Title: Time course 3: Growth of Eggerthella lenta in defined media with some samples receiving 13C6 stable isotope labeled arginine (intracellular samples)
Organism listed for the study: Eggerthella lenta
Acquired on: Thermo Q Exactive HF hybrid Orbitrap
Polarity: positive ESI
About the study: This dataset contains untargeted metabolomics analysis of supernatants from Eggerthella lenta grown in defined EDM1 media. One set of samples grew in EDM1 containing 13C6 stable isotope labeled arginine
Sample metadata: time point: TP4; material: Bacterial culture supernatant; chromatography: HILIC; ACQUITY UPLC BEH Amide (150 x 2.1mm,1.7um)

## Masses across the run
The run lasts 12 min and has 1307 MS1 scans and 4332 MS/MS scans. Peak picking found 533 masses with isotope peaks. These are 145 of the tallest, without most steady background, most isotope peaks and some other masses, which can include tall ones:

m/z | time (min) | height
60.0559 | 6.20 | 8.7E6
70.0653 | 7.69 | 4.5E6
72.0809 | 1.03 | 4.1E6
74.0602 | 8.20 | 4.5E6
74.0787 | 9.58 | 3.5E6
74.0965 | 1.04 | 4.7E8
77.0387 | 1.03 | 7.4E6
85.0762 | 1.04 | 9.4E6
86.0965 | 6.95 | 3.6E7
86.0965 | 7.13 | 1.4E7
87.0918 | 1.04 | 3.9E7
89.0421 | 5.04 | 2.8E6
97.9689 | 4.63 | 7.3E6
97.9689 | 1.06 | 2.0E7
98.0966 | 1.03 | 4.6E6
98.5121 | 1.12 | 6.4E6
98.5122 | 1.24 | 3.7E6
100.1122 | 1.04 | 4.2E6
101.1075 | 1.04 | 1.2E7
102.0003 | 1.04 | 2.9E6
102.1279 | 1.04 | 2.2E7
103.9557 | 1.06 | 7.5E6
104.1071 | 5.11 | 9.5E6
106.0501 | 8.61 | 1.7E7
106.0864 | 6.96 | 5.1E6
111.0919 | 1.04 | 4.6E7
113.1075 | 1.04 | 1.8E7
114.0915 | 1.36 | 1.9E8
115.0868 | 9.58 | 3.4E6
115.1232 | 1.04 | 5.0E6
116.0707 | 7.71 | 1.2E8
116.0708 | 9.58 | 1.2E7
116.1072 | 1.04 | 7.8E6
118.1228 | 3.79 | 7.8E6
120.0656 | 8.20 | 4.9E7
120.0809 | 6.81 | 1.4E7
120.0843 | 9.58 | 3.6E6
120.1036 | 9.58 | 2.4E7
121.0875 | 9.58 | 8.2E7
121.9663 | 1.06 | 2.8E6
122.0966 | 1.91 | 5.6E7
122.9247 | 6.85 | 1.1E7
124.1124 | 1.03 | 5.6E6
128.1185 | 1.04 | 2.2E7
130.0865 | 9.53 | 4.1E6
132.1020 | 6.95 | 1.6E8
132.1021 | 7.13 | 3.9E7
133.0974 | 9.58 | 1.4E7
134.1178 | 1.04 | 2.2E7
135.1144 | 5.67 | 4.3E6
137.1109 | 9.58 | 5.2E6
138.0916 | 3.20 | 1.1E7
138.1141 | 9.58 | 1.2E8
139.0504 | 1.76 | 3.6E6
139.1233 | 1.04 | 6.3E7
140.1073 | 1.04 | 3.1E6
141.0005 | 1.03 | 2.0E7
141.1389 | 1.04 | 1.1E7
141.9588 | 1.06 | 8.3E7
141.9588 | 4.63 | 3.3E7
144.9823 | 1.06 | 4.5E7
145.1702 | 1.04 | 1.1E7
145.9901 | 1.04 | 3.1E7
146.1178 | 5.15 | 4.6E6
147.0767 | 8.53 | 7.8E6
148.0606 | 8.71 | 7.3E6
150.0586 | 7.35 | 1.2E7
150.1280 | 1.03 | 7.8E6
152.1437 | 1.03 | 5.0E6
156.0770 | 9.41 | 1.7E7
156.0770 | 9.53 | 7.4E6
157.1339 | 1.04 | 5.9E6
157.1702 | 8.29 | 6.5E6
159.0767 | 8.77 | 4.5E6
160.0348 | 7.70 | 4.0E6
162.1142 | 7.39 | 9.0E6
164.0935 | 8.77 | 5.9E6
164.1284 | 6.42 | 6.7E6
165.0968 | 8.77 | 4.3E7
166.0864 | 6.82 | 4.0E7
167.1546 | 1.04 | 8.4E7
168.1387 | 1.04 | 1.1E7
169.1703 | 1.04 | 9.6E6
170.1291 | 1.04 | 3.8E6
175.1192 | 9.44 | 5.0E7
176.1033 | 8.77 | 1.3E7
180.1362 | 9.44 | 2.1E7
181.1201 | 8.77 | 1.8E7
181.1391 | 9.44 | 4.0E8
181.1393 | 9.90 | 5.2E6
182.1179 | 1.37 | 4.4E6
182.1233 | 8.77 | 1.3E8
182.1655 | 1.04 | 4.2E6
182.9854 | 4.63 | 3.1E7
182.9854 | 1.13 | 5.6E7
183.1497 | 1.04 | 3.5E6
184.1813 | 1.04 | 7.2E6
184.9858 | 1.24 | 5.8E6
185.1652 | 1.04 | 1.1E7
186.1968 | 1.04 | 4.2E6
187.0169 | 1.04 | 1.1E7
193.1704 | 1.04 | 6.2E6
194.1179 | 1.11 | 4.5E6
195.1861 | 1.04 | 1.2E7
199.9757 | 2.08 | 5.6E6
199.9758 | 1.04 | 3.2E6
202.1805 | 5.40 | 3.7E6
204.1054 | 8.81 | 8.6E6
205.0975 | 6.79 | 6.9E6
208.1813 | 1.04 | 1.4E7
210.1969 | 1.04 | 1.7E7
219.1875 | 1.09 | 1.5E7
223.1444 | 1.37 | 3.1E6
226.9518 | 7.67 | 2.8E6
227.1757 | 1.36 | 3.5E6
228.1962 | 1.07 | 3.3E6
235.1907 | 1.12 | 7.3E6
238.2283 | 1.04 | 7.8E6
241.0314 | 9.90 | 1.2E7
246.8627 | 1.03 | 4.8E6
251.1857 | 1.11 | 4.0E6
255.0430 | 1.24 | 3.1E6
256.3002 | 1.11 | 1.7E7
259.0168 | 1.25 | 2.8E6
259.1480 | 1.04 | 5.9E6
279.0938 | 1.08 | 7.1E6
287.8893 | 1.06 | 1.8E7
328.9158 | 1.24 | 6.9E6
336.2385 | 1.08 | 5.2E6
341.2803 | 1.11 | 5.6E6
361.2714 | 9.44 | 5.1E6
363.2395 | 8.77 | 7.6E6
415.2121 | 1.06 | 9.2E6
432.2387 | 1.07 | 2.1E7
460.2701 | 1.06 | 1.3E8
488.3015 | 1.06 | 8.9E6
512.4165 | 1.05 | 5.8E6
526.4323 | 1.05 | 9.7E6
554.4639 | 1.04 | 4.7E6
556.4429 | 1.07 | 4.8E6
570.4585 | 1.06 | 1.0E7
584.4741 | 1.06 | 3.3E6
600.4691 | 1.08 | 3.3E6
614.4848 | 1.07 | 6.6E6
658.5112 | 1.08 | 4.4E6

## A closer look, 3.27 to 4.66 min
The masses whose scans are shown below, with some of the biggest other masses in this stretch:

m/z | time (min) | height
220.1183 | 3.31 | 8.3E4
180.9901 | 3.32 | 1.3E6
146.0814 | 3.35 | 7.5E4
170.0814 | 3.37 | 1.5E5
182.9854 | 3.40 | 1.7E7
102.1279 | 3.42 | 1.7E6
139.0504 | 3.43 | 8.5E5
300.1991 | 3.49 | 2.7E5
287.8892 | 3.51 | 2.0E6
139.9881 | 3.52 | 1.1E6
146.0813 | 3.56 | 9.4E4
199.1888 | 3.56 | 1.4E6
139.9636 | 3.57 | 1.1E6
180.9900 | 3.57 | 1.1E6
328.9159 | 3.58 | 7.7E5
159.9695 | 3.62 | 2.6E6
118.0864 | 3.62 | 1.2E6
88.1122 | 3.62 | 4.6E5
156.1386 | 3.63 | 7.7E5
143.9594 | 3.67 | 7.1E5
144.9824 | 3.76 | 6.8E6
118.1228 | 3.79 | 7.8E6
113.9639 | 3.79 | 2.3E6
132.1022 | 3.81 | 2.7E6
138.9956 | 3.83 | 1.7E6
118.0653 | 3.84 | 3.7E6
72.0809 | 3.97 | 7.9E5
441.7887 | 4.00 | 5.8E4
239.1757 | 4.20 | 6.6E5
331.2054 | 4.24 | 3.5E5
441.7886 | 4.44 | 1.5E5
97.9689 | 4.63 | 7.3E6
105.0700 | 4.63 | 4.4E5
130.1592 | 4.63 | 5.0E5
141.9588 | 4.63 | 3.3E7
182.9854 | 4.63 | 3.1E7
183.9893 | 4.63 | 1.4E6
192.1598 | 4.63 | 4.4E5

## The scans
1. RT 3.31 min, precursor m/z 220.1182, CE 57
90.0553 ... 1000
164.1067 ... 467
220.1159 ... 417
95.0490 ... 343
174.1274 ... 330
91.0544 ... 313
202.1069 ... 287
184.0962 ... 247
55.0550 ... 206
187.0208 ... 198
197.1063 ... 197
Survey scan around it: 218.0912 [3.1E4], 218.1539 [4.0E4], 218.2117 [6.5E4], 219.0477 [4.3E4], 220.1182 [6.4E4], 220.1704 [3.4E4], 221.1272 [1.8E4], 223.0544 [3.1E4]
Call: [M+H]+ of C9H17NO5; a weak lead is pantothenic acid, CC(C)(CO)C(O)C(=O)NCCC(=O)O or something close to it.
Structure candidates for C9H17NO5 [M+H]+, most likely first: 47% pantothenic acid, CC(C)(CO)C(O)C(=O)NCCC(=O)O; 53% not listed
Fragment ions: 55.0550 C4H7+ loss of C5H11NO5; 90.0553 C3H8NO2+ loss of C6H10O3; 91.0544 C7H7+; 95.0490 C6H7O+; 184.0962 C9H14NO3+ loss of 2 H2O; 202.1069 C9H16NO4+ loss of H2O; 220.1159 C9H18NO5+ precursor

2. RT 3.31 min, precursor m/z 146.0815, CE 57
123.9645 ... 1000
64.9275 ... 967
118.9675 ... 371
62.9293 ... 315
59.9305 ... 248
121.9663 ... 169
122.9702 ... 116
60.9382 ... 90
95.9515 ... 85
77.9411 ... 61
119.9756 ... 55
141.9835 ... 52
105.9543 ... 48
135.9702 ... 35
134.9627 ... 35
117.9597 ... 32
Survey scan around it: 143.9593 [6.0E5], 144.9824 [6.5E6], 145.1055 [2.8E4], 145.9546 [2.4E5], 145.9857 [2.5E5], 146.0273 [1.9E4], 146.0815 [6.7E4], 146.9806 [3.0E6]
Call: Reads as inorganic or metal-containing ion. This scan alone may not settle the call. The spectrum may be mixed.

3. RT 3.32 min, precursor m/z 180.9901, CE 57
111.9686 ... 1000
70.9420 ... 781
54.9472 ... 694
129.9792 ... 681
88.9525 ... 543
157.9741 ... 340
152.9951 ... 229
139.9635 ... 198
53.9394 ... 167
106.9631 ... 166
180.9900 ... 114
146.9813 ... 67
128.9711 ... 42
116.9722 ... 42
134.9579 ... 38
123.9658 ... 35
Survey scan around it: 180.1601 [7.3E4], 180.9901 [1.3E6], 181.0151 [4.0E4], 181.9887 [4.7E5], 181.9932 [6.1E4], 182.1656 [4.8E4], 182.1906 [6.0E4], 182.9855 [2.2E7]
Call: Reads as inorganic or metal-containing ion.

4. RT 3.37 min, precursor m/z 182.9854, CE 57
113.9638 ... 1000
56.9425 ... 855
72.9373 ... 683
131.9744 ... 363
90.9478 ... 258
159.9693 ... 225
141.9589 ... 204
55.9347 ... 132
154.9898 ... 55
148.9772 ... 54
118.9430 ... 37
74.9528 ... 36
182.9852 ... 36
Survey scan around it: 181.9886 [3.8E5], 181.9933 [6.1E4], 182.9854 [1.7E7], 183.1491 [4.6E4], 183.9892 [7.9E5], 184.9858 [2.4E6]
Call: Reads as inorganic or metal-containing ion.

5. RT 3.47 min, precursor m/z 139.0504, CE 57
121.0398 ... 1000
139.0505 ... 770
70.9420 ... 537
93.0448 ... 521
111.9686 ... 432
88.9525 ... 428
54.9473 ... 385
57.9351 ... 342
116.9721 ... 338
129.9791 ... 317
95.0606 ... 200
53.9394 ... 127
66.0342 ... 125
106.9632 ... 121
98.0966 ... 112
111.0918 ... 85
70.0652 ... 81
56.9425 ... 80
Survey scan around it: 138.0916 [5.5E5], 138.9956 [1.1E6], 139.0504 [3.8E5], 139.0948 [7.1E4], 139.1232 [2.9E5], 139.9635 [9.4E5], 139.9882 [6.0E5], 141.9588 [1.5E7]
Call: Ion C6H7N2O2+, likely [M+H]+ of C6H6N2O2; structure open. The spectrum may be mixed.

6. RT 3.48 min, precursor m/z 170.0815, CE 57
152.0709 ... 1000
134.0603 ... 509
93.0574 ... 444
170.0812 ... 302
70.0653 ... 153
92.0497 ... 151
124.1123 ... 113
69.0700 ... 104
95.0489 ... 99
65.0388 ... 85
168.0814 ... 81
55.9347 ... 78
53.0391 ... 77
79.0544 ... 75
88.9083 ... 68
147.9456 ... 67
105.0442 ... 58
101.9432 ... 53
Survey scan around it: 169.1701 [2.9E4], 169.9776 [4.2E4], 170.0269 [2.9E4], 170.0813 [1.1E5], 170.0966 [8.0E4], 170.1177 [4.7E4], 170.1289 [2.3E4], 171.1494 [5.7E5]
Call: [M+H]+ of C8H11NO3, probably pyridoxine, Cc1ncc(CO)c(CO)c1O. Likely class: Pyridines and derivatives. The spectrum may be mixed.
Structure candidates for C8H11NO3 [M+H]+, most likely first: 84% pyridoxine, Cc1ncc(CO)c(CO)c1O; 16% not listed
Fragment ions: 53.0391 C4H5+ loss of C4H7NO3; 65.0388 C5H5+ loss of C3H7NO3; 69.0700 C5H9+ loss of C3H3NO3; 70.0653 C4H8N+ loss of C4H4O3; 79.0544 C6H7+ loss of C2H5NO3; 92.0497 C6H6N+ loss of C2H6O3; 93.0574 C6H7N+•; 95.0489 C6H7O+ loss of C2H5NO2; 134.0603 C8H8NO+ loss of 2 H2O; 152.0709 C8H10NO2+ loss of H2O; 170.0812 C8H12NO3+ precursor

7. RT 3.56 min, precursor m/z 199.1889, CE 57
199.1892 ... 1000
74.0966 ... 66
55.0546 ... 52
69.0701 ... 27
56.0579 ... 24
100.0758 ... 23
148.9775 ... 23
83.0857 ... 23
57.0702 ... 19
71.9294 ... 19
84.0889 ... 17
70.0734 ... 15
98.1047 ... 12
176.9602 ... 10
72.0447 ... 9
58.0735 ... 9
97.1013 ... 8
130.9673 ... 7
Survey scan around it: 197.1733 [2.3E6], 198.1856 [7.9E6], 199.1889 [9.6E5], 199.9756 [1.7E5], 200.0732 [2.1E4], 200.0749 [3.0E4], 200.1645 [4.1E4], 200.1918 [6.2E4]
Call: By mass alone: 74.0966 C4H12N+.

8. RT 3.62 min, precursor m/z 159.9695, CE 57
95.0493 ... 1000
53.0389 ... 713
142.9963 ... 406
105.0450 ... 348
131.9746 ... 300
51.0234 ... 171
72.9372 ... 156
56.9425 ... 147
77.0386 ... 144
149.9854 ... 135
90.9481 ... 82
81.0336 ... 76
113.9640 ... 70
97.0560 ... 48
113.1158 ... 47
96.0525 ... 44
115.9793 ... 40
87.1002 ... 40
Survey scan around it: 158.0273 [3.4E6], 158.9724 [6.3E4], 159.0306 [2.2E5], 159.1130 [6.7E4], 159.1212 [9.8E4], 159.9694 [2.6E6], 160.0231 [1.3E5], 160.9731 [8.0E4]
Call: Mass differences fit CO to 131.9746.

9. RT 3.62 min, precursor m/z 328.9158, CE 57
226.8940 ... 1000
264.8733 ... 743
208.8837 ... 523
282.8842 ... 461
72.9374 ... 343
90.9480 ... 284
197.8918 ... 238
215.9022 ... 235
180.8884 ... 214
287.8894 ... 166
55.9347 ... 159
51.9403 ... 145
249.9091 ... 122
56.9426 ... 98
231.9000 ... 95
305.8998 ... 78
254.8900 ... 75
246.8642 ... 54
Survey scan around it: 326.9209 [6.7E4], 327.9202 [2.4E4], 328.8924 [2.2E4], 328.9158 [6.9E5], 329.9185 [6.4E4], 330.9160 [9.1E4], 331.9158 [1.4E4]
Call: Reads as inorganic or metal-containing ion.

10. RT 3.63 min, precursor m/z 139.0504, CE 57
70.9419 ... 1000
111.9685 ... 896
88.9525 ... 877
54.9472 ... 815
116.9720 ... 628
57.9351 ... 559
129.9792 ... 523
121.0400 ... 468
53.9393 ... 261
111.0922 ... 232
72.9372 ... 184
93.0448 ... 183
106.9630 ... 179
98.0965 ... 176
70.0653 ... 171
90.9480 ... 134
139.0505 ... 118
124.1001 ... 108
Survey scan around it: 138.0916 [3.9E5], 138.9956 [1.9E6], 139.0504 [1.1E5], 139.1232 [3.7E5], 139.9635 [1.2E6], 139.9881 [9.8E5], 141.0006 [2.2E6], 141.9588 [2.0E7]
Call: Ion C6H7N2O2+, likely [M+H]+ of C6H6N2O2; structure open. Some main peaks are unassigned, so the spectrum may be mixed. The spectrum may be mixed.

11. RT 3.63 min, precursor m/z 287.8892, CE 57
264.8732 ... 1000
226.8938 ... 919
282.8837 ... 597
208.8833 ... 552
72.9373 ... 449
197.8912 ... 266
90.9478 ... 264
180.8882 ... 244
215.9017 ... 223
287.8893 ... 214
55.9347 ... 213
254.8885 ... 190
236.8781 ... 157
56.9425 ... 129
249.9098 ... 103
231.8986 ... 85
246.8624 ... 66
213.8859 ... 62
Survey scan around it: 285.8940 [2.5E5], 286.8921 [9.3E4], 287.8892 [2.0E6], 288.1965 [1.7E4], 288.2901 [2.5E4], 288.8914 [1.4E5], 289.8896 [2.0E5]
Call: Reads as inorganic or metal-containing ion.

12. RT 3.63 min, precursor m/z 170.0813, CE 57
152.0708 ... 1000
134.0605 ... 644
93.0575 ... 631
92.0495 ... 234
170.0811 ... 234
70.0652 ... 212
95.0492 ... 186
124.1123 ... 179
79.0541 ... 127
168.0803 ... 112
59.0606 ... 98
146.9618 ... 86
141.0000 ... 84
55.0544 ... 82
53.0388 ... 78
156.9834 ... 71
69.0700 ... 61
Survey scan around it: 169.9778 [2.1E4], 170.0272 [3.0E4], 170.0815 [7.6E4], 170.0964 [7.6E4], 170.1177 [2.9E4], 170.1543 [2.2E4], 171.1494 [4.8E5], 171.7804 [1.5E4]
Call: Ion C8H12NO3+, likely [M+H]+ of C8H11NO3; structure open. The spectrum may be mixed.
Structure candidates for C8H11NO3 [M+H]+, most likely first: 35% pyridoxine, Cc1ncc(CO)c(CO)c1O; 8% 7-(hydroxymethyl)-2,3-dihydro-1H-pyrrolizine-1,2-diol, OCc1ccn2c1C(O)C(O)C2; 4% 1-pyridin-3-ylpropane-1,2,3-triol, OCC(O)C(O)c1cccnc1; 4% 1-[3,4-bis(hydroxymethyl)-1H-pyrrol-2-yl]ethanone, CC(=O)c1[nH]cc(CO)c1CO; 3% 3,5-bis(hydroxymethyl)-4-methyl-1H-pyrrole-2-carbaldehyde, Cc1c(CO)[nH]c(C=O)c1CO; 46% not listed
Fragment ions: 53.0388 C4H5+ loss of C4H7NO3; 55.0544 C4H7+ loss of C4H5NO3; 69.0700 C5H9+ loss of C3H3NO3; 70.0652 C4H8N+ loss of C4H4O3; 79.0541 C6H7+ loss of C2H5NO3; 92.0495 C6H6N+ loss of C2H6O3; 93.0575 C6H7N+•; 95.0492 C6H7O+ loss of C2H5NO2; 134.0605 C8H8NO+ loss of 2 H2O; 152.0708 C8H10NO2+ loss of H2O; 170.0811 C8H12NO3+ precursor

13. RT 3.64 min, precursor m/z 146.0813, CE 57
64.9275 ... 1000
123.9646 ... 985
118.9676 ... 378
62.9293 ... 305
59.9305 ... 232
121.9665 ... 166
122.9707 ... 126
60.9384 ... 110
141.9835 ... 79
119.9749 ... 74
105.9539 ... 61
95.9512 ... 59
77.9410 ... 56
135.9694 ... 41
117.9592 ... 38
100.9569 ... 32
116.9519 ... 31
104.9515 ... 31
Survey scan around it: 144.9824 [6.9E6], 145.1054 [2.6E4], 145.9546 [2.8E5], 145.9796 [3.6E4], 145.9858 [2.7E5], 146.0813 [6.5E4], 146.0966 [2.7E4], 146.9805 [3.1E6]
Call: Reads as inorganic or metal-containing ion. This scan alone may not settle the call. The spectrum may be mixed.

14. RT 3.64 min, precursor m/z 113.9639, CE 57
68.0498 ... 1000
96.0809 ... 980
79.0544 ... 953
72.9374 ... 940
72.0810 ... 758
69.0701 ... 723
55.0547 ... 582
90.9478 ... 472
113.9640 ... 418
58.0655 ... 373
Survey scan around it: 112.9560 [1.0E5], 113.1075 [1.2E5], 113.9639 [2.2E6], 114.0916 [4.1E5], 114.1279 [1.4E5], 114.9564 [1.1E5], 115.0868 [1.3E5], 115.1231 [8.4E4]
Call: Probably not a sample metabolite as such: iron adduct ion, FeC2H4NO+.

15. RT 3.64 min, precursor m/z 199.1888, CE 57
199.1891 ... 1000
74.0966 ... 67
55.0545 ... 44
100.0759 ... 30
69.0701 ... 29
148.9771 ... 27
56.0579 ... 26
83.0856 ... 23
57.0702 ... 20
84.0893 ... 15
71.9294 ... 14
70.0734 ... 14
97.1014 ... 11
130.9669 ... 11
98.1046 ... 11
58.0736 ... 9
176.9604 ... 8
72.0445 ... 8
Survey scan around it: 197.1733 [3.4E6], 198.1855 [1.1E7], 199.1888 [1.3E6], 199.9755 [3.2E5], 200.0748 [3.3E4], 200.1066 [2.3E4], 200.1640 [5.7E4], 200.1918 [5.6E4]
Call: By mass alone: 74.0966 C4H12N+.

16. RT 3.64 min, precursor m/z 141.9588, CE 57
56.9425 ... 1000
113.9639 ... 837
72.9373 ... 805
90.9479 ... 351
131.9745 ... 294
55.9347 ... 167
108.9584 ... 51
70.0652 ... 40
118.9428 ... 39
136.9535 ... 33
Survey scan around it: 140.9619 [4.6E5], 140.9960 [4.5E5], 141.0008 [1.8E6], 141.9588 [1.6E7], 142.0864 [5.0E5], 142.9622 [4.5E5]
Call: Reads as inorganic or metal-containing ion.

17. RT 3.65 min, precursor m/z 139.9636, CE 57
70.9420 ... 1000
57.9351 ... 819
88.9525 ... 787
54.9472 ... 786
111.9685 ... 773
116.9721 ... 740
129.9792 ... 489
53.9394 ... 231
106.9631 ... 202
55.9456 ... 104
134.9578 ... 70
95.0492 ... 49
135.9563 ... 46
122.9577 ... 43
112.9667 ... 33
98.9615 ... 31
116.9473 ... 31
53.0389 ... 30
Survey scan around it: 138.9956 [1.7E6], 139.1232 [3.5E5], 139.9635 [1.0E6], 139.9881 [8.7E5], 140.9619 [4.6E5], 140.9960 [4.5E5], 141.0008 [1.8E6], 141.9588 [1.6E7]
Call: Reads as inorganic or metal-containing ion. The spectrum may be mixed.

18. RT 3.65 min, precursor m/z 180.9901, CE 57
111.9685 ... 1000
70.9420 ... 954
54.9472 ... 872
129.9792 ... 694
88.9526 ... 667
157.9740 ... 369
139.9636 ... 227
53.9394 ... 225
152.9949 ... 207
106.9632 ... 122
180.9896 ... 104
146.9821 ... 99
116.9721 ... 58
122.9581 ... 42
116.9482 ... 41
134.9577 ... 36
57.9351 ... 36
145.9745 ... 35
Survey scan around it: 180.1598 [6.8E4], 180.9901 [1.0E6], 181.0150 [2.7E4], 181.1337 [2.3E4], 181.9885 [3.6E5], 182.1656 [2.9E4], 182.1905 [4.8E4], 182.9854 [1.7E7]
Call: Reads as inorganic or metal-containing ion.

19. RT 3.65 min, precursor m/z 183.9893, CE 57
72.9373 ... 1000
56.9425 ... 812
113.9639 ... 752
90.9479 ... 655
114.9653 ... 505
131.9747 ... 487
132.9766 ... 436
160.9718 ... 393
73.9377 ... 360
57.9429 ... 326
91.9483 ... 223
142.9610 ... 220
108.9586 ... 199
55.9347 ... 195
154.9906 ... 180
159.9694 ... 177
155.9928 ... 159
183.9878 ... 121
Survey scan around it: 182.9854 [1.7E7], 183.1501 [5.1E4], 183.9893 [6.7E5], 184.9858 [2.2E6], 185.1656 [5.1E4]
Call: Reads as inorganic or metal-containing ion.

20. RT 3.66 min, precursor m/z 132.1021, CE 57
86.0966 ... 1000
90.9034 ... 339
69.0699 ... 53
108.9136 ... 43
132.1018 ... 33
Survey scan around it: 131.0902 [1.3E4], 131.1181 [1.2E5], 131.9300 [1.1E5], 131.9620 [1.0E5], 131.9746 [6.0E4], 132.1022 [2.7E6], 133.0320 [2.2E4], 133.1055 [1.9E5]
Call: [M+H]+ of C6H13NO2; a weak lead is Leucine, CC(C)CC(N)C(=O)O or something close to it. Likely class: Carboxylic acids and derivatives.
Fragment ions: 69.0699 C5H9+ loss of CH5NO2; 86.0966 C5H12N+ loss of CH2O2; 132.1018 C6H14NO2+ precursor

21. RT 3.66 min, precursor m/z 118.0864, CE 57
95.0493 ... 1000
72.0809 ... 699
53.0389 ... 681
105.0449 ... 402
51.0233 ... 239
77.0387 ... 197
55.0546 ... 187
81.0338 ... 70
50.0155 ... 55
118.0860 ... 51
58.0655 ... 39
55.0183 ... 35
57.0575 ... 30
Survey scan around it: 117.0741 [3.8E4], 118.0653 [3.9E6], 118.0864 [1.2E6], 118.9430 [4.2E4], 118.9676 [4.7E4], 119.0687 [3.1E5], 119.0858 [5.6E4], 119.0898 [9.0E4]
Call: Composition C5H12NO2+; not identified further. Likely class: Carboxylic acids and derivatives. The spectrum may be mixed.
Fragment ions: 51.0233 C4H3+; 53.0389 C4H5+; 55.0546 C4H7+ loss of CH5NO2; 72.0809 C4H10N+ loss of CH2O2; 118.0860 C5H12NO2+ precursor

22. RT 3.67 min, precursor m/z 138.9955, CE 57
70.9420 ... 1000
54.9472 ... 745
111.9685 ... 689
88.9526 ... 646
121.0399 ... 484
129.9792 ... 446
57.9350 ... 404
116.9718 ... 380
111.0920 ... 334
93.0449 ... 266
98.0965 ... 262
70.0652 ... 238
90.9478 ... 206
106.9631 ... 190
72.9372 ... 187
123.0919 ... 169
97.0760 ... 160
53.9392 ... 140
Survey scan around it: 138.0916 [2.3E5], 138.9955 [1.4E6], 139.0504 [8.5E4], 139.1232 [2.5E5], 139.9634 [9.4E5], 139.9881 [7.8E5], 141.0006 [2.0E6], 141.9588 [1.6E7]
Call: Reads as inorganic or metal-containing ion.

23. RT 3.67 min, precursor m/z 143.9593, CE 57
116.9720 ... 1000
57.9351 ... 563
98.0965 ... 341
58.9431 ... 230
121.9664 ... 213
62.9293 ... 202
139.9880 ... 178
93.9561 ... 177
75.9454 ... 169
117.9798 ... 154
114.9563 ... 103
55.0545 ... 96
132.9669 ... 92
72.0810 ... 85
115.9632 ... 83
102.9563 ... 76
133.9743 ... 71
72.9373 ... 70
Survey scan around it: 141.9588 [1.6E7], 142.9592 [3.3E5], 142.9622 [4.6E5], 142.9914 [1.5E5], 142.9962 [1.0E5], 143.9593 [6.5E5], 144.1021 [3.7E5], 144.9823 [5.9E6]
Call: Reads as inorganic or metal-containing ion.

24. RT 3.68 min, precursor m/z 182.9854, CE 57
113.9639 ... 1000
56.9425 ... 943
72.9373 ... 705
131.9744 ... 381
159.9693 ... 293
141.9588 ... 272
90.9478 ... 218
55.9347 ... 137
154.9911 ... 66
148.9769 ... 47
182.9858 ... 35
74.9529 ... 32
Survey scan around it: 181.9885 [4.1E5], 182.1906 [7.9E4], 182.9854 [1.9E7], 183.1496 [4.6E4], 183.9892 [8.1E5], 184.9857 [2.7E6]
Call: Reads as inorganic or metal-containing ion.

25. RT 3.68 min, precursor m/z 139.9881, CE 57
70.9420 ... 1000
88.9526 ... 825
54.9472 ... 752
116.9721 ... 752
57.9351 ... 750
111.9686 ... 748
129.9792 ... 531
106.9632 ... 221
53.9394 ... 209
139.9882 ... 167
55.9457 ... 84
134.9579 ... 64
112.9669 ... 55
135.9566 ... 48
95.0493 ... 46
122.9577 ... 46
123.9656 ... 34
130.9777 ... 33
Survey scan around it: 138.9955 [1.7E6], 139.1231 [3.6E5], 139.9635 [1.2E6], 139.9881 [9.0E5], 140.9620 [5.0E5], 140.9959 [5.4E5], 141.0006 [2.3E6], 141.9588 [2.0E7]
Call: Reads as inorganic or metal-containing ion. The spectrum may be mixed.

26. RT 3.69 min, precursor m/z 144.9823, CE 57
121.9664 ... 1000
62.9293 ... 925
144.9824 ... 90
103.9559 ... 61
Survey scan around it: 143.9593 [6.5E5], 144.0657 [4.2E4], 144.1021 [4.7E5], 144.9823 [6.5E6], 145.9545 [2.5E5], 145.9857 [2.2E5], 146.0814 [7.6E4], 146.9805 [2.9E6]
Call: Reads as inorganic or metal-containing ion.

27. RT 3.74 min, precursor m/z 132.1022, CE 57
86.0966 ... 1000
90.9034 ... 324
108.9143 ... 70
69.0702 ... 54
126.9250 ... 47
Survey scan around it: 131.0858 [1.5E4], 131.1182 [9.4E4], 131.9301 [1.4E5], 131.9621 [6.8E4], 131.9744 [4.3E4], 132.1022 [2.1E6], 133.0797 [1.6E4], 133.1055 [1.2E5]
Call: [M+H]+ of C6H13NO2; a weak lead is Leucine, CC(C)CC(N)C(=O)O or something close to it. Likely class: Carboxylic acids and derivatives.
Fragment ions: 69.0702 C5H9+ loss of CH5NO2; 86.0966 C5H12N+ loss of CH2O2

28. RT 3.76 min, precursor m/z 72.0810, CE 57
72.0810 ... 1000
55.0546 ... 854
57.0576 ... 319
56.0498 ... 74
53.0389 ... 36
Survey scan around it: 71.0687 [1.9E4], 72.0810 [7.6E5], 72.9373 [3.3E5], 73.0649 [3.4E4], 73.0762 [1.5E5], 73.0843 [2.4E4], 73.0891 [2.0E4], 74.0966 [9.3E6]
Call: Ion C4H10N+, likely [M+H]+ of C4H9N; structure open.
Structure candidates, most likely first: 25% Pyrrolidine, C1CCNC1 as [M+H]+; 5% 1-amino-2-methylpropan-2-ol, CC(C)(O)CN as [M+H-H2O]+; 70% not listed
Fragment ions: 55.0546 C4H7+ loss of NH3; 56.0498 C3H6N+ loss of CH4; 72.0810 C4H10N+ precursor

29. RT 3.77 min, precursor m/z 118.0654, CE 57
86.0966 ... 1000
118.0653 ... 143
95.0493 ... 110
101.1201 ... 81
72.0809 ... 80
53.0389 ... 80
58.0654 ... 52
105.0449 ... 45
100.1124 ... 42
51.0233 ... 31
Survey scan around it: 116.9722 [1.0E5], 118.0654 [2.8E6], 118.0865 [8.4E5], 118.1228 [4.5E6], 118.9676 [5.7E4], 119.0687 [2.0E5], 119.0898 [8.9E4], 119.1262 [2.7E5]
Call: Composition C8H8N+; not identified further. Some main peaks are unassigned, so the spectrum may be mixed. The spectrum may be mixed.

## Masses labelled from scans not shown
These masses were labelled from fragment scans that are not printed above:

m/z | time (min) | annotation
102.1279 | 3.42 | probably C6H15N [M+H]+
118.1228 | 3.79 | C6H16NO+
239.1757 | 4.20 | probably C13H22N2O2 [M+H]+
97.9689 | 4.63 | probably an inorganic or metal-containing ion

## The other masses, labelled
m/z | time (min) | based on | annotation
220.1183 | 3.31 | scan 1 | tentatively pantothenic acid or an isomer, C9H17NO5 [M+H]+
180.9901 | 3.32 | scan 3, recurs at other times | probably an inorganic or metal-containing ion (perhaps background, or a peak's tail)
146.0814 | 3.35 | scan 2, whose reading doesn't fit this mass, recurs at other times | no label (perhaps background, or a peak's tail)
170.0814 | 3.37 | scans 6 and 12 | likely pyridoxine, C8H11NO3 [M+H]+ (the spectrum may be mixed)
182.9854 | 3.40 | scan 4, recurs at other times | probably an inorganic or metal-containing ion (perhaps background, or a peak's tail)
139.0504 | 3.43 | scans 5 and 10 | probably C6H6N2O2 [M+H]+ (the spectrum may be mixed)
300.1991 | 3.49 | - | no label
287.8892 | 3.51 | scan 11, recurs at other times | probably an inorganic or metal-containing ion (perhaps background, or a peak's tail)
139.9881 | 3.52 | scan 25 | probably an inorganic or metal-containing ion
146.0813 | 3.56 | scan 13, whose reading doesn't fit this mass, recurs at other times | no label (perhaps background, or a peak's tail)
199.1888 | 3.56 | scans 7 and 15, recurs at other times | no label (perhaps background, or a peak's tail)
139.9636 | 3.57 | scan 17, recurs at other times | probably an inorganic or metal-containing ion (perhaps background, or a peak's tail)
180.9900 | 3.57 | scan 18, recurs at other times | probably an inorganic or metal-containing ion (perhaps background, or a peak's tail)
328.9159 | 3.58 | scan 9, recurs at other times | probably an inorganic or metal-containing ion (perhaps background, or a peak's tail)
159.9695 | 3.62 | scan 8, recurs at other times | no label (perhaps background, or a peak's tail)
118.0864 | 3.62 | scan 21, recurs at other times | C5H12NO2+ (the spectrum may be mixed) (perhaps background, or a peak's tail)
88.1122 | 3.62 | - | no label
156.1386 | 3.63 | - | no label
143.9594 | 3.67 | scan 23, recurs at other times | probably an inorganic or metal-containing ion (perhaps background, or a peak's tail)
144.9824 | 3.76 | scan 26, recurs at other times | probably an inorganic or metal-containing ion (perhaps background, or a peak's tail)
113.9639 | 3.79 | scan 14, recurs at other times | probably an iron adduct ion (perhaps background, or a peak's tail)
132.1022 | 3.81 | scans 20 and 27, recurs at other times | tentatively Leucine or an isomer, C6H13NO2 [M+H]+ (perhaps background, or a peak's tail)
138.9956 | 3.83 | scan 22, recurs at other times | probably an inorganic or metal-containing ion (perhaps background, or a peak's tail)
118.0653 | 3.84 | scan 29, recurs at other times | probably C8H8N+ (the spectrum may be mixed) (perhaps background, or a peak's tail)
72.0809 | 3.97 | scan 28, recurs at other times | probably C4H9N [M+H]+ (perhaps background, or a peak's tail)
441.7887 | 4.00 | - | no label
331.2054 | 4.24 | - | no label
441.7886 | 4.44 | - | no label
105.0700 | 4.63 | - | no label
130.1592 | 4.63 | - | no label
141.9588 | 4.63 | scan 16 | probably an inorganic or metal-containing ion
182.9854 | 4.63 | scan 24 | probably an inorganic or metal-containing ion
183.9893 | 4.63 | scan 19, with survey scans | probably an isotope peak of 182.9854
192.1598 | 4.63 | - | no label